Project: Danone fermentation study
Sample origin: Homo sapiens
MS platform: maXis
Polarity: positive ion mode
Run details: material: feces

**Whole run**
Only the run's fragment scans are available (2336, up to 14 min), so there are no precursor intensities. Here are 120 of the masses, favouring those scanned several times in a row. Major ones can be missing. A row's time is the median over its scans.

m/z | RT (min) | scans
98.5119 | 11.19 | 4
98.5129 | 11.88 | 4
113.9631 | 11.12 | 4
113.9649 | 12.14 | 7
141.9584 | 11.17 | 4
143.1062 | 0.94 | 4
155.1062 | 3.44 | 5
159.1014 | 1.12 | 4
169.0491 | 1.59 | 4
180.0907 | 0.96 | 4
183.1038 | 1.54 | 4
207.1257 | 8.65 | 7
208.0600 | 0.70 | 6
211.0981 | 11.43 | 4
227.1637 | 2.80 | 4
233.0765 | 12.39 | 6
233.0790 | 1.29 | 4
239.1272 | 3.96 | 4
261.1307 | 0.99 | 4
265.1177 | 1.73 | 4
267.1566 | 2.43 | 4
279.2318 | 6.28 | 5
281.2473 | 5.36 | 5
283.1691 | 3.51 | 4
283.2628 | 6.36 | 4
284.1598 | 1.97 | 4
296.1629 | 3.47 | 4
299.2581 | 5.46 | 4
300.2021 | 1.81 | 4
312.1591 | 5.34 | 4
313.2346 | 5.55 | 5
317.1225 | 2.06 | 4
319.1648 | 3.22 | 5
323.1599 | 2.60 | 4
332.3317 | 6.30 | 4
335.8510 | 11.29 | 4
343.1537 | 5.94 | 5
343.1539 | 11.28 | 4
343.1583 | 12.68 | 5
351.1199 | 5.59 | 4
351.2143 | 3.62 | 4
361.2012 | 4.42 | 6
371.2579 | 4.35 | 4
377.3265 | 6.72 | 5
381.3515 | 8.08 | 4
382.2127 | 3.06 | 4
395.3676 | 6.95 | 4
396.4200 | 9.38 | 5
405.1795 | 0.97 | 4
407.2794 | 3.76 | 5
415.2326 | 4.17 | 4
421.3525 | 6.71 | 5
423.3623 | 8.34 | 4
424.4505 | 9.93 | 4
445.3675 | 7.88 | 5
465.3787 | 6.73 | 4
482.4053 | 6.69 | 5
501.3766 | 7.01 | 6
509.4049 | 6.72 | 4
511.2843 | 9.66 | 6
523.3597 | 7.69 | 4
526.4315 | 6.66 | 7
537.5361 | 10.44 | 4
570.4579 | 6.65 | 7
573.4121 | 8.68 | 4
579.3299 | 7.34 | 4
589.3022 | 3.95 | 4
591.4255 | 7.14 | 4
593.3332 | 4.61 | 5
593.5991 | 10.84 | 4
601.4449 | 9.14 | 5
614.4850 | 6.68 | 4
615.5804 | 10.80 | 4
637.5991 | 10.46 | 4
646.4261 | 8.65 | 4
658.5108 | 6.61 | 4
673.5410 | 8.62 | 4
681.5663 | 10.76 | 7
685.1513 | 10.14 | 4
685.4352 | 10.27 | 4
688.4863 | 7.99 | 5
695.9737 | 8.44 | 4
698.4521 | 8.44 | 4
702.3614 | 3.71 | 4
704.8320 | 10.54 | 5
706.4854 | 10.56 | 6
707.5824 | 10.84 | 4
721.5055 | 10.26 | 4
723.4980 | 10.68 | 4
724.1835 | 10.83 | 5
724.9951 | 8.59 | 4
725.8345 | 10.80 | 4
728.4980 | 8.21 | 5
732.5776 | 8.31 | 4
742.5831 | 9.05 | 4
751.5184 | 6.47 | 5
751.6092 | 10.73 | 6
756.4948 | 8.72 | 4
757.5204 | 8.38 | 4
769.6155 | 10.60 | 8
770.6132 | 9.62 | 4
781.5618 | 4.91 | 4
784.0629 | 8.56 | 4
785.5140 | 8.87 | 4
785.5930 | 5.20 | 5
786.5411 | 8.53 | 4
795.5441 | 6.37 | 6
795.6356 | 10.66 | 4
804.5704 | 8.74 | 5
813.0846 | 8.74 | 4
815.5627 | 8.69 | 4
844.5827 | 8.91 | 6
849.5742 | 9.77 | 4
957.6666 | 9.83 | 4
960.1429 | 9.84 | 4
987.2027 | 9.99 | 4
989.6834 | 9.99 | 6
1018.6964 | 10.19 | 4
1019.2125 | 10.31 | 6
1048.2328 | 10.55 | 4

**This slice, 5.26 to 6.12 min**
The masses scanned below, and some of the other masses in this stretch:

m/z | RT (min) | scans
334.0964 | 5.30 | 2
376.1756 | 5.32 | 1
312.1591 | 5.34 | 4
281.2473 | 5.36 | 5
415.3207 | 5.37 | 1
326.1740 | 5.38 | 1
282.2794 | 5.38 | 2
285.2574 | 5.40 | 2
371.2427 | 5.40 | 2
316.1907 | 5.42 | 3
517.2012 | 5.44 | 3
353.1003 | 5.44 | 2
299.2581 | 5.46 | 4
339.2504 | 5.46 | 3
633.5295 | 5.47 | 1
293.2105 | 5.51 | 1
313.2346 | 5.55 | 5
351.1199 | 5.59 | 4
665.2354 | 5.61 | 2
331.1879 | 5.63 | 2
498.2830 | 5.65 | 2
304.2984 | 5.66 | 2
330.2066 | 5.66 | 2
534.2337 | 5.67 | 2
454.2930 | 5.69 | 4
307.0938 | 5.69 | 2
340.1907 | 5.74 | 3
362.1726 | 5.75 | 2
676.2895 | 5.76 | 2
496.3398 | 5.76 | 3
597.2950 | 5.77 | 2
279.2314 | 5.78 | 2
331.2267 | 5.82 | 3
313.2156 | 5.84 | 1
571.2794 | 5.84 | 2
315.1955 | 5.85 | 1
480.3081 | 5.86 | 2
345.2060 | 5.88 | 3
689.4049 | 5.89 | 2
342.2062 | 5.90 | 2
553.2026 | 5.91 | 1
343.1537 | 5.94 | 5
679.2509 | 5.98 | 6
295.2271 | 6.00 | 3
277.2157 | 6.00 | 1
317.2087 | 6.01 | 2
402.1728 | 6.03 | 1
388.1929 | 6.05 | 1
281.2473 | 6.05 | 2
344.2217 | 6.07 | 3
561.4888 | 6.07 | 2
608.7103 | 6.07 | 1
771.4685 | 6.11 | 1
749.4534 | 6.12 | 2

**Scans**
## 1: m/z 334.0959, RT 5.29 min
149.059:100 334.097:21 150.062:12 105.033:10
Not annotated.

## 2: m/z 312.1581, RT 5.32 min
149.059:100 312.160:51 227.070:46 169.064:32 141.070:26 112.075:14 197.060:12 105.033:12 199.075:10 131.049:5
Tentatively Piperettine, O=C(C=CC=CC=Cc1ccc2c(c1)OCO2)N1CCCCC1 (C19H21NO3, [M+H]+). Confidence 0.68. Likely class: Benzodioxoles.
Chance of each structure for C19H21NO3 [M+H]+:
- Piperettine, O=C(C=CC=CC=Cc1ccc2c(c1)OCO2)N1CCCCC1 (68%)
- other (32%)
Assigned peaks:
- 312.160 = precursor
- 227.070 = C14H11O3+ (loss of C5H11N)
- 199.075 = C13H11O2+
- 197.060 = C13H9O2+
- 169.064 = C12H9O+
- 149.059 = C9H9O2+
- 141.070 = C11H9+
- 131.049 = C9H7O+
- 112.075 = C6H10NO+
- 105.033 = C7H5O+

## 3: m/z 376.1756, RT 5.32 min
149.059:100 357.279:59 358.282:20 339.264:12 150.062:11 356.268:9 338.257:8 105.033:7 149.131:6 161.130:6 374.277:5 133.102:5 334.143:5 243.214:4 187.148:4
Composition C20H26NO6+; not identified further. This scan alone may not settle the call. Some main peaks are unassigned, so the spectrum may be mixed.

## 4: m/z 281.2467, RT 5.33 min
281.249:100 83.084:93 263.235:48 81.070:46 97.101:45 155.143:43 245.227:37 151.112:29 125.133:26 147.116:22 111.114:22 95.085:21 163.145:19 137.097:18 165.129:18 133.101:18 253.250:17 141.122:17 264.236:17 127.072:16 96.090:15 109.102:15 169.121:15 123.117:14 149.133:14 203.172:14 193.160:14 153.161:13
Mass differences fit H2O to 263.235, CO to 253.250. Low-mass fragments fit 97.101 C7H13+, 95.085 C7H11+.

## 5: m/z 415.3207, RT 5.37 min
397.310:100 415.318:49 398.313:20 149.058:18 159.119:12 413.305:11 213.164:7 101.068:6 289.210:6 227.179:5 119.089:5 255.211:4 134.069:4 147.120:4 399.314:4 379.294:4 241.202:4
[M+H-2H2O]+ of C27H46O5; a weak lead is trihydroxycholestanoic acid, CC(CCCC(C)C1CCC2C3C(O)CC4CC(O)CCC4(C)C3CC(O)C12C)C(=O)O or something close to it. Confidence 0.52. Likely class: Steroids and steroid derivatives. This scan alone may not settle the call.
Assigned peaks:
- 415.318 = precursor
- 397.310 = C27H41O2+ (loss of H2O)
- 255.211 = C19H27+
- 227.179 = C17H23+
- 213.164 = C16H21+

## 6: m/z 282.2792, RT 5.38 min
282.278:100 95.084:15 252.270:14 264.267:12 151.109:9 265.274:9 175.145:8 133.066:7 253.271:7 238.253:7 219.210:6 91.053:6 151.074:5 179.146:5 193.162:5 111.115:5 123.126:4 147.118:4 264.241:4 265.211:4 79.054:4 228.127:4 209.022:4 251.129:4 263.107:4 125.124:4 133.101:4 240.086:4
Best ion formula, uncertain: C18H36NO+.

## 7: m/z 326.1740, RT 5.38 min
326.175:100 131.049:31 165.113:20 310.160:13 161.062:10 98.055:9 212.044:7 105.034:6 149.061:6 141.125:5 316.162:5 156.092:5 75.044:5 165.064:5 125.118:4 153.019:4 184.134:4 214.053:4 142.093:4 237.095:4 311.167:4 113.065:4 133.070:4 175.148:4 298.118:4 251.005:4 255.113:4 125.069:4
Best ion formula, uncertain: C20H24NO3+. This scan alone may not settle the call.

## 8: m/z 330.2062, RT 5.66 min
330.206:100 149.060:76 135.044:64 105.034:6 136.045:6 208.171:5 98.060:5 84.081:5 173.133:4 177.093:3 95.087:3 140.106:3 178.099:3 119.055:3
Composition C20H28NO3+; not identified further. Confidence 0.97.
Assigned peaks:
- 330.206 = precursor
- 173.133 = C13H17+
- 149.060 = C9H9O2+
- 140.106 = C8H14NO+
- 135.044 = C8H7O2+
- 105.034 = C7H5O+
- 98.060 = C5H8NO+
- 84.081 = C5H10N+

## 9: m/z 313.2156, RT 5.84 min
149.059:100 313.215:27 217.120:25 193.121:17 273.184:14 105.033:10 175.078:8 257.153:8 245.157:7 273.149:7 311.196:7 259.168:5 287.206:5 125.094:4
Best ion formula, uncertain: C21H29O2+. Confidence 0.90.
Chance of each structure:
- CCCC=Cc1cc(O)c2c(c1)OC(C)(CCC=C(C)C)C=C2 as [M+H]+ (14%)
- Cannabielsoin, C=C(C)C1CCC(C)(O)C2Oc3cc(CCCCC)cc(O)c3C12 as [M+H-H2O]+ (9%)
- 2-methyl-2-(4-methylpent-3-enyl)-7-pent-4-enylchromen-5-ol, C=CCCCc1cc(O)c2c(c1)OC(C)(CCC=C(C)C)C=C2 as [M+H]+ (5%)
- other (72%)
Assigned peaks:
- 313.215 = precursor
- 273.184 = C18H25O2+ (loss of C3H4)
- 259.168 = C17H23O2+ (loss of C4H6)
- 257.153 = C17H21O2+ (loss of C4H8)
- 193.121 = C12H17O2+
- 149.059 = C9H9O2+
- 105.033 = C7H5O+

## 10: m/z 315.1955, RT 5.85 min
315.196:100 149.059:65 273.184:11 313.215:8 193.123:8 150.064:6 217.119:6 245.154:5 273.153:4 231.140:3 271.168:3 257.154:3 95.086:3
Composition C20H27O3+; not identified further. Confidence 0.99.
Chance of each structure for C20H26O3 [M+H]+:
- Estradiol acetate, CC(=O)Oc1ccc2c(c1)CCC1C2CCC2(C)C(O)CCC12 (11%)
- COc1cc2c(ccc1=O)C1CCC3(C)C(O)CCC3C1CC2 (7%)
- COc1ccc2c(cc1=O)CCC1C2CCC2(C)C(O)CCC12 (5%)
- other (77%)
Assigned peaks:
- 315.196 = precursor
- 273.184 = C18H25O2+ (loss of C2H2O)
- 271.168 = C18H23O2+ (loss of C2H4O)
- 245.154 = C16H21O2+ (loss of C4H6O)
- 149.059 = C9H9O2+
- 95.086 = C7H11+

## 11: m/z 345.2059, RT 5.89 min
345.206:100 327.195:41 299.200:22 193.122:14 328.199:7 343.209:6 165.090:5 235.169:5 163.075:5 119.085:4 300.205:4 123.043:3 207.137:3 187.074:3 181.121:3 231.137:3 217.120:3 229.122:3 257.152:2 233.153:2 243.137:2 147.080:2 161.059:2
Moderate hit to 11-Nor-9-carboxy-.DELTA.9-THC, CCCCCc1cc(O)c2c(c1)OC(C)(C)C1CCC(C(=O)O)=CC21; C21H28O4 as [M+H]+. The formula is firmer than the structure. Class: Benzopyrans.
Assigned peaks:
- 345.206 = precursor
- 327.195 = C21H27O3+ (loss of H2O)
- 299.200 = C20H27O2+ (loss of CH2O2)
- 257.152 = C17H21O2+ (loss of C4H8O2)
- 231.137 = C15H19O2+
- 229.122 = C15H17O2+
- 193.122 = C12H17O2+
- 187.074 = C12H11O2+
- 165.090 = C10H13O2+
- 147.080 = C10H11O+
- 123.043 = C7H7O2+
- 119.085 = C9H11+

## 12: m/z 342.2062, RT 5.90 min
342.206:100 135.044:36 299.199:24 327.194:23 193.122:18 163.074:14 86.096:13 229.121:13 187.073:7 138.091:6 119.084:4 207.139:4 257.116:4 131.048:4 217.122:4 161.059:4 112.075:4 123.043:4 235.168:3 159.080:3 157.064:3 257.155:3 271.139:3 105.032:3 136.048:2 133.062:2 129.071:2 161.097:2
Composition C21H28NO3+; not identified further. Confidence 1.00. Likely class: Benzodioxoles.
Assigned peaks:
- 342.206 = precursor
- 299.199 = C20H27O2+ (loss of HNCO)
- 257.116 = C16H17O3+ (loss of C5H11N)
- 235.168 = C15H23O2+
- 229.121 = C15H17O2+
- 217.122 = C14H17O2+
- 193.122 = C12H17O2+
- 161.059 = C10H9O2+
- 159.080 = C11H11O+
- 157.064 = C11H9O+
- 138.091 = C8H12NO+
- 135.044 = C8H7O2+
- 112.075 = C6H10NO+
- 105.032 = C7H5O+
- 86.096 = C5H12N+

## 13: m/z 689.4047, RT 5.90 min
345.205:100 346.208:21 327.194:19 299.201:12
Appears at about the same time as scan 11, and together they fit one molecule, C21H28O4, as [M+H]+ there and [2M+H]+ here. Tentatively 11-Nor-9-carboxy-.DELTA.9-THC, CCCCCc1cc(O)c2c(c1)OC(C)(C)C1CCC(C(=O)O)=CC21 (C21H28O4, [2M+H]+). Another ion of the same compound would help confirm this. Confidence 0.55.
Assigned peaks:
- 345.205 = C21H29O4+
- 327.194 = C21H27O3+
- 299.201 = C20H27O2+

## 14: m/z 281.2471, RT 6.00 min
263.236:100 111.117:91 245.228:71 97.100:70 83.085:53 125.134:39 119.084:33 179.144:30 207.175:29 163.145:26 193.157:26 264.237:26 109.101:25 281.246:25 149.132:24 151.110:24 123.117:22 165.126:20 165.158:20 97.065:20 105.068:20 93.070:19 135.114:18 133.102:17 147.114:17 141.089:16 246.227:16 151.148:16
Likely formula C18H32O2 ([M+H]+, ion C18H33O2+). Confidence 0.82. Likely class: Fatty Acyls.
Assigned peaks:
- 281.246 = precursor
- 263.236 = C18H31O+ (loss of H2O)
- 207.175 = C14H23O+ (loss of C4H10O)
- 193.157 = C13H21O+ (loss of C5H12O)
- 165.126 = C11H17O+
- 151.148 = C11H19+
- 149.132 = C11H17+
- 123.117 = C9H15+
- 119.084 = C9H11+
- 111.117 = C8H15+
- 109.101 = C8H13+
- 97.100 = C7H13+
- 97.065 = C6H9O+
- 93.070 = C7H9+
- 83.085 = C6H11+

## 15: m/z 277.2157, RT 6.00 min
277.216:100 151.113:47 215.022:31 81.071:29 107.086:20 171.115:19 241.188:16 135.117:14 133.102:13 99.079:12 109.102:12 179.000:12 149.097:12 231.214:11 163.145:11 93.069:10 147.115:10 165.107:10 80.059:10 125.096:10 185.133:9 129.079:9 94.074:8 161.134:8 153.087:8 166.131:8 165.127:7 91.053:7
Composition C18H29O2+; not identified further.

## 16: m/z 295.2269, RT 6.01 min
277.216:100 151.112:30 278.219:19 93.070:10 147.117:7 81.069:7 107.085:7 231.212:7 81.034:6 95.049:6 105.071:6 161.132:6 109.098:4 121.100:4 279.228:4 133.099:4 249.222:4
Composition C18H31O3+; not identified further. This scan alone may not settle the call. Confidence 0.97.
Assigned peaks:
- 277.216 = C18H29O2+ (loss of H2O)
- 161.132 = C12H17+
- 151.112 = C10H15O+
- 147.117 = C11H15+
- 121.100 = C9H13+
- 107.085 = C8H11+
- 95.049 = C6H7O+
- 93.070 = C7H9+
- 81.069 = C6H9+
- 81.034 = C5H5O+

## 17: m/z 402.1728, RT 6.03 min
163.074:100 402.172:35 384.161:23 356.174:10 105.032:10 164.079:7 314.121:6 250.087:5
Best ion formula, uncertain: C22H28NO4S+. Confidence 0.53.
Assigned peaks:
- 402.172 = precursor
- 384.161 = C22H26NO3S+ (loss of H2O)
- 314.121 = C18H20NO2S+ (loss of C4H8O2)
- 163.074 = C10H11O2+

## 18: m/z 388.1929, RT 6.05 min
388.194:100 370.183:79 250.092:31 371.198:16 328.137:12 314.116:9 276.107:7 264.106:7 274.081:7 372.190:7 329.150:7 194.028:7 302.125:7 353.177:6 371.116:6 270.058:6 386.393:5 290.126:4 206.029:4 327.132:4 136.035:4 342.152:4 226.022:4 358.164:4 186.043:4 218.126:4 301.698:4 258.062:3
Ranked ion formulas (unconfirmed): C16H31NNaO8+, score 0.13.

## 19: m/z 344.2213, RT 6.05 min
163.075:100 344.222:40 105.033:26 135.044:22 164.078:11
Composition C21H30NO3+; not identified further. Confidence 0.96. Likely class: Benzodioxoles. This scan alone may not settle the call.
Assigned peaks:
- 344.222 = precursor
- 163.075 = C10H11O2+
- 135.044 = C8H7O2+
- 105.033 = C7H5O+

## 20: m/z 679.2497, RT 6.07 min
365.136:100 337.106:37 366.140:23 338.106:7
Ranked ion formulas (unconfirmed): C38H40NaO10+, score 0.30.

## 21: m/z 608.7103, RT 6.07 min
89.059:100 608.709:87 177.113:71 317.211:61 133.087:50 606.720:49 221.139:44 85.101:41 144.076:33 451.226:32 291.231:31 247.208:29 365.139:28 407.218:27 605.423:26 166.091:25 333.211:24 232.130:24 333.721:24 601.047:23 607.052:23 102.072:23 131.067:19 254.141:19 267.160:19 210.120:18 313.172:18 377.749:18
Low-mass fragments fit 89.059 C4H9O2+, 85.101 C6H13+.

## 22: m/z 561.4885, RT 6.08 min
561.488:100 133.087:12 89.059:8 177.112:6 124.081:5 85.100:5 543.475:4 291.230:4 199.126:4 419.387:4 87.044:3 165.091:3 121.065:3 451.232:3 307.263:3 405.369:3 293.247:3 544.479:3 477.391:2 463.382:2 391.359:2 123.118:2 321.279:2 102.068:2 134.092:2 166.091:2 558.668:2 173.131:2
Best ion formula, uncertain: C36H65O4+. This scan alone may not settle the call.

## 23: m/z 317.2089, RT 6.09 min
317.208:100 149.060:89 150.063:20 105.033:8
Best ion formula, uncertain: C18H30NaO3+. This scan alone may not settle the call. Confidence 0.84.
Assigned peaks:
- 317.208 = precursor
- 149.060 = C9H9O2+
- 105.033 = C7H5O+

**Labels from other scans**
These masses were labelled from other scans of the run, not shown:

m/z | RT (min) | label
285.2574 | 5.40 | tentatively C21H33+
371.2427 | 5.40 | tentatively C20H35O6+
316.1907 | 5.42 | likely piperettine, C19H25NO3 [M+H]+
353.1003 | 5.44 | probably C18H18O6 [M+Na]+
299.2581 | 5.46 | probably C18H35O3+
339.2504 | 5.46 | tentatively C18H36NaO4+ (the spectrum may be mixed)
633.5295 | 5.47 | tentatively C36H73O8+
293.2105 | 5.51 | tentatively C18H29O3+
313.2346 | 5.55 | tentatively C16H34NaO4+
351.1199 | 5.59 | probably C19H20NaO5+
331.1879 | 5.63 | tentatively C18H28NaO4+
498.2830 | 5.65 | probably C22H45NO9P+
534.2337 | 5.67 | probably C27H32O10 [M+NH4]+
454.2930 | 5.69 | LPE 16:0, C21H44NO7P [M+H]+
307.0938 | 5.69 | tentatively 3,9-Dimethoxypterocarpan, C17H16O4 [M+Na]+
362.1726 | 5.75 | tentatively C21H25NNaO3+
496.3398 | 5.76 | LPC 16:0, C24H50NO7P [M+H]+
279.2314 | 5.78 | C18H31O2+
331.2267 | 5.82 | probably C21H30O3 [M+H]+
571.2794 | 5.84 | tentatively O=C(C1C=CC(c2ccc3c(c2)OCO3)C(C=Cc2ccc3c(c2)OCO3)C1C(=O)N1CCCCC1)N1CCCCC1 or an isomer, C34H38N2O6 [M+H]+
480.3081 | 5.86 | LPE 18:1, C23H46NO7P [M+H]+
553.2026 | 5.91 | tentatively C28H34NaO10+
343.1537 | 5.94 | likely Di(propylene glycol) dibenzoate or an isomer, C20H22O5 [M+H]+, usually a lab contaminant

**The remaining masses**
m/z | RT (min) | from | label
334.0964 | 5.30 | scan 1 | not assigned
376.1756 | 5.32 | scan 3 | probably C20H26NO6+ (the spectrum may be mixed)
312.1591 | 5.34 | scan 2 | tentatively Piperettine, C19H21NO3 [M+H]+
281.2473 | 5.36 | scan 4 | not assigned
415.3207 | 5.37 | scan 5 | tentatively trihydroxycholestanoic acid or an isomer, C27H46O5 [M+H-2H2O]+
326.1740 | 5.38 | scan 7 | tentatively C20H24NO3+
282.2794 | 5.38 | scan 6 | tentatively C18H36NO+
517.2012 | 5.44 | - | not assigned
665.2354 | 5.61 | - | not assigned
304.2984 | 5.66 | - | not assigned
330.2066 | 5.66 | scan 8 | C20H28NO3+
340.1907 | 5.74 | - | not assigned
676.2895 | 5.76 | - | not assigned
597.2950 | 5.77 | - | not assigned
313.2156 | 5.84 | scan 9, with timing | probably [M+H-H2O]+ of the molecule that gives 331.2267 (C21H30O3)
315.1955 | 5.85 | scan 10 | C20H27O3+
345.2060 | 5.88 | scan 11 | tentatively 11-Nor-9-carboxy-.DELTA.9-THC or an isomer, C21H28O4 [M+H]+
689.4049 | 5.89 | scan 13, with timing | probably [2M+H]+ of the molecule that gives 345.2060 (tentatively 11-Nor-9-carboxy-.DELTA.9-THC or an isomer)
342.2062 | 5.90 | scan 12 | C21H28NO3+
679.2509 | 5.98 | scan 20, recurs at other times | not assigned (perhaps background, or a peak's tail)
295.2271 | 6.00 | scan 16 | probably C18H31O3+
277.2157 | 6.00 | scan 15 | probably C18H29O2+
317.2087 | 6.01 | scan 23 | tentatively C18H30NaO3+
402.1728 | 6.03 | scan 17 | tentatively C22H28NO4S+
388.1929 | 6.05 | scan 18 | not assigned
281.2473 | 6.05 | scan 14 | probably C18H32O2 [M+H]+
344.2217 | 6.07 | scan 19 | probably C21H30NO3+
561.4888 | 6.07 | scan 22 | tentatively C36H65O4+
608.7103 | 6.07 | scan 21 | not assigned
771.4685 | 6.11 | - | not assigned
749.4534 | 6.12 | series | probably an ethoxylated polymer, in a series with steps of C2H4O

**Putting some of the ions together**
- At 5.82 min, 2 masses probably come from one molecule, C21H30O3: 331.2267 [M+H]+ and 313.2156 [M+H-H2O]+.
- At 5.88 min, 2 masses probably come from one molecule, tentatively 11-Nor-9-carboxy-.DELTA.9-THC or an isomer (C21H28O4): 345.2060 [M+H]+ and 689.4049 [2M+H]+.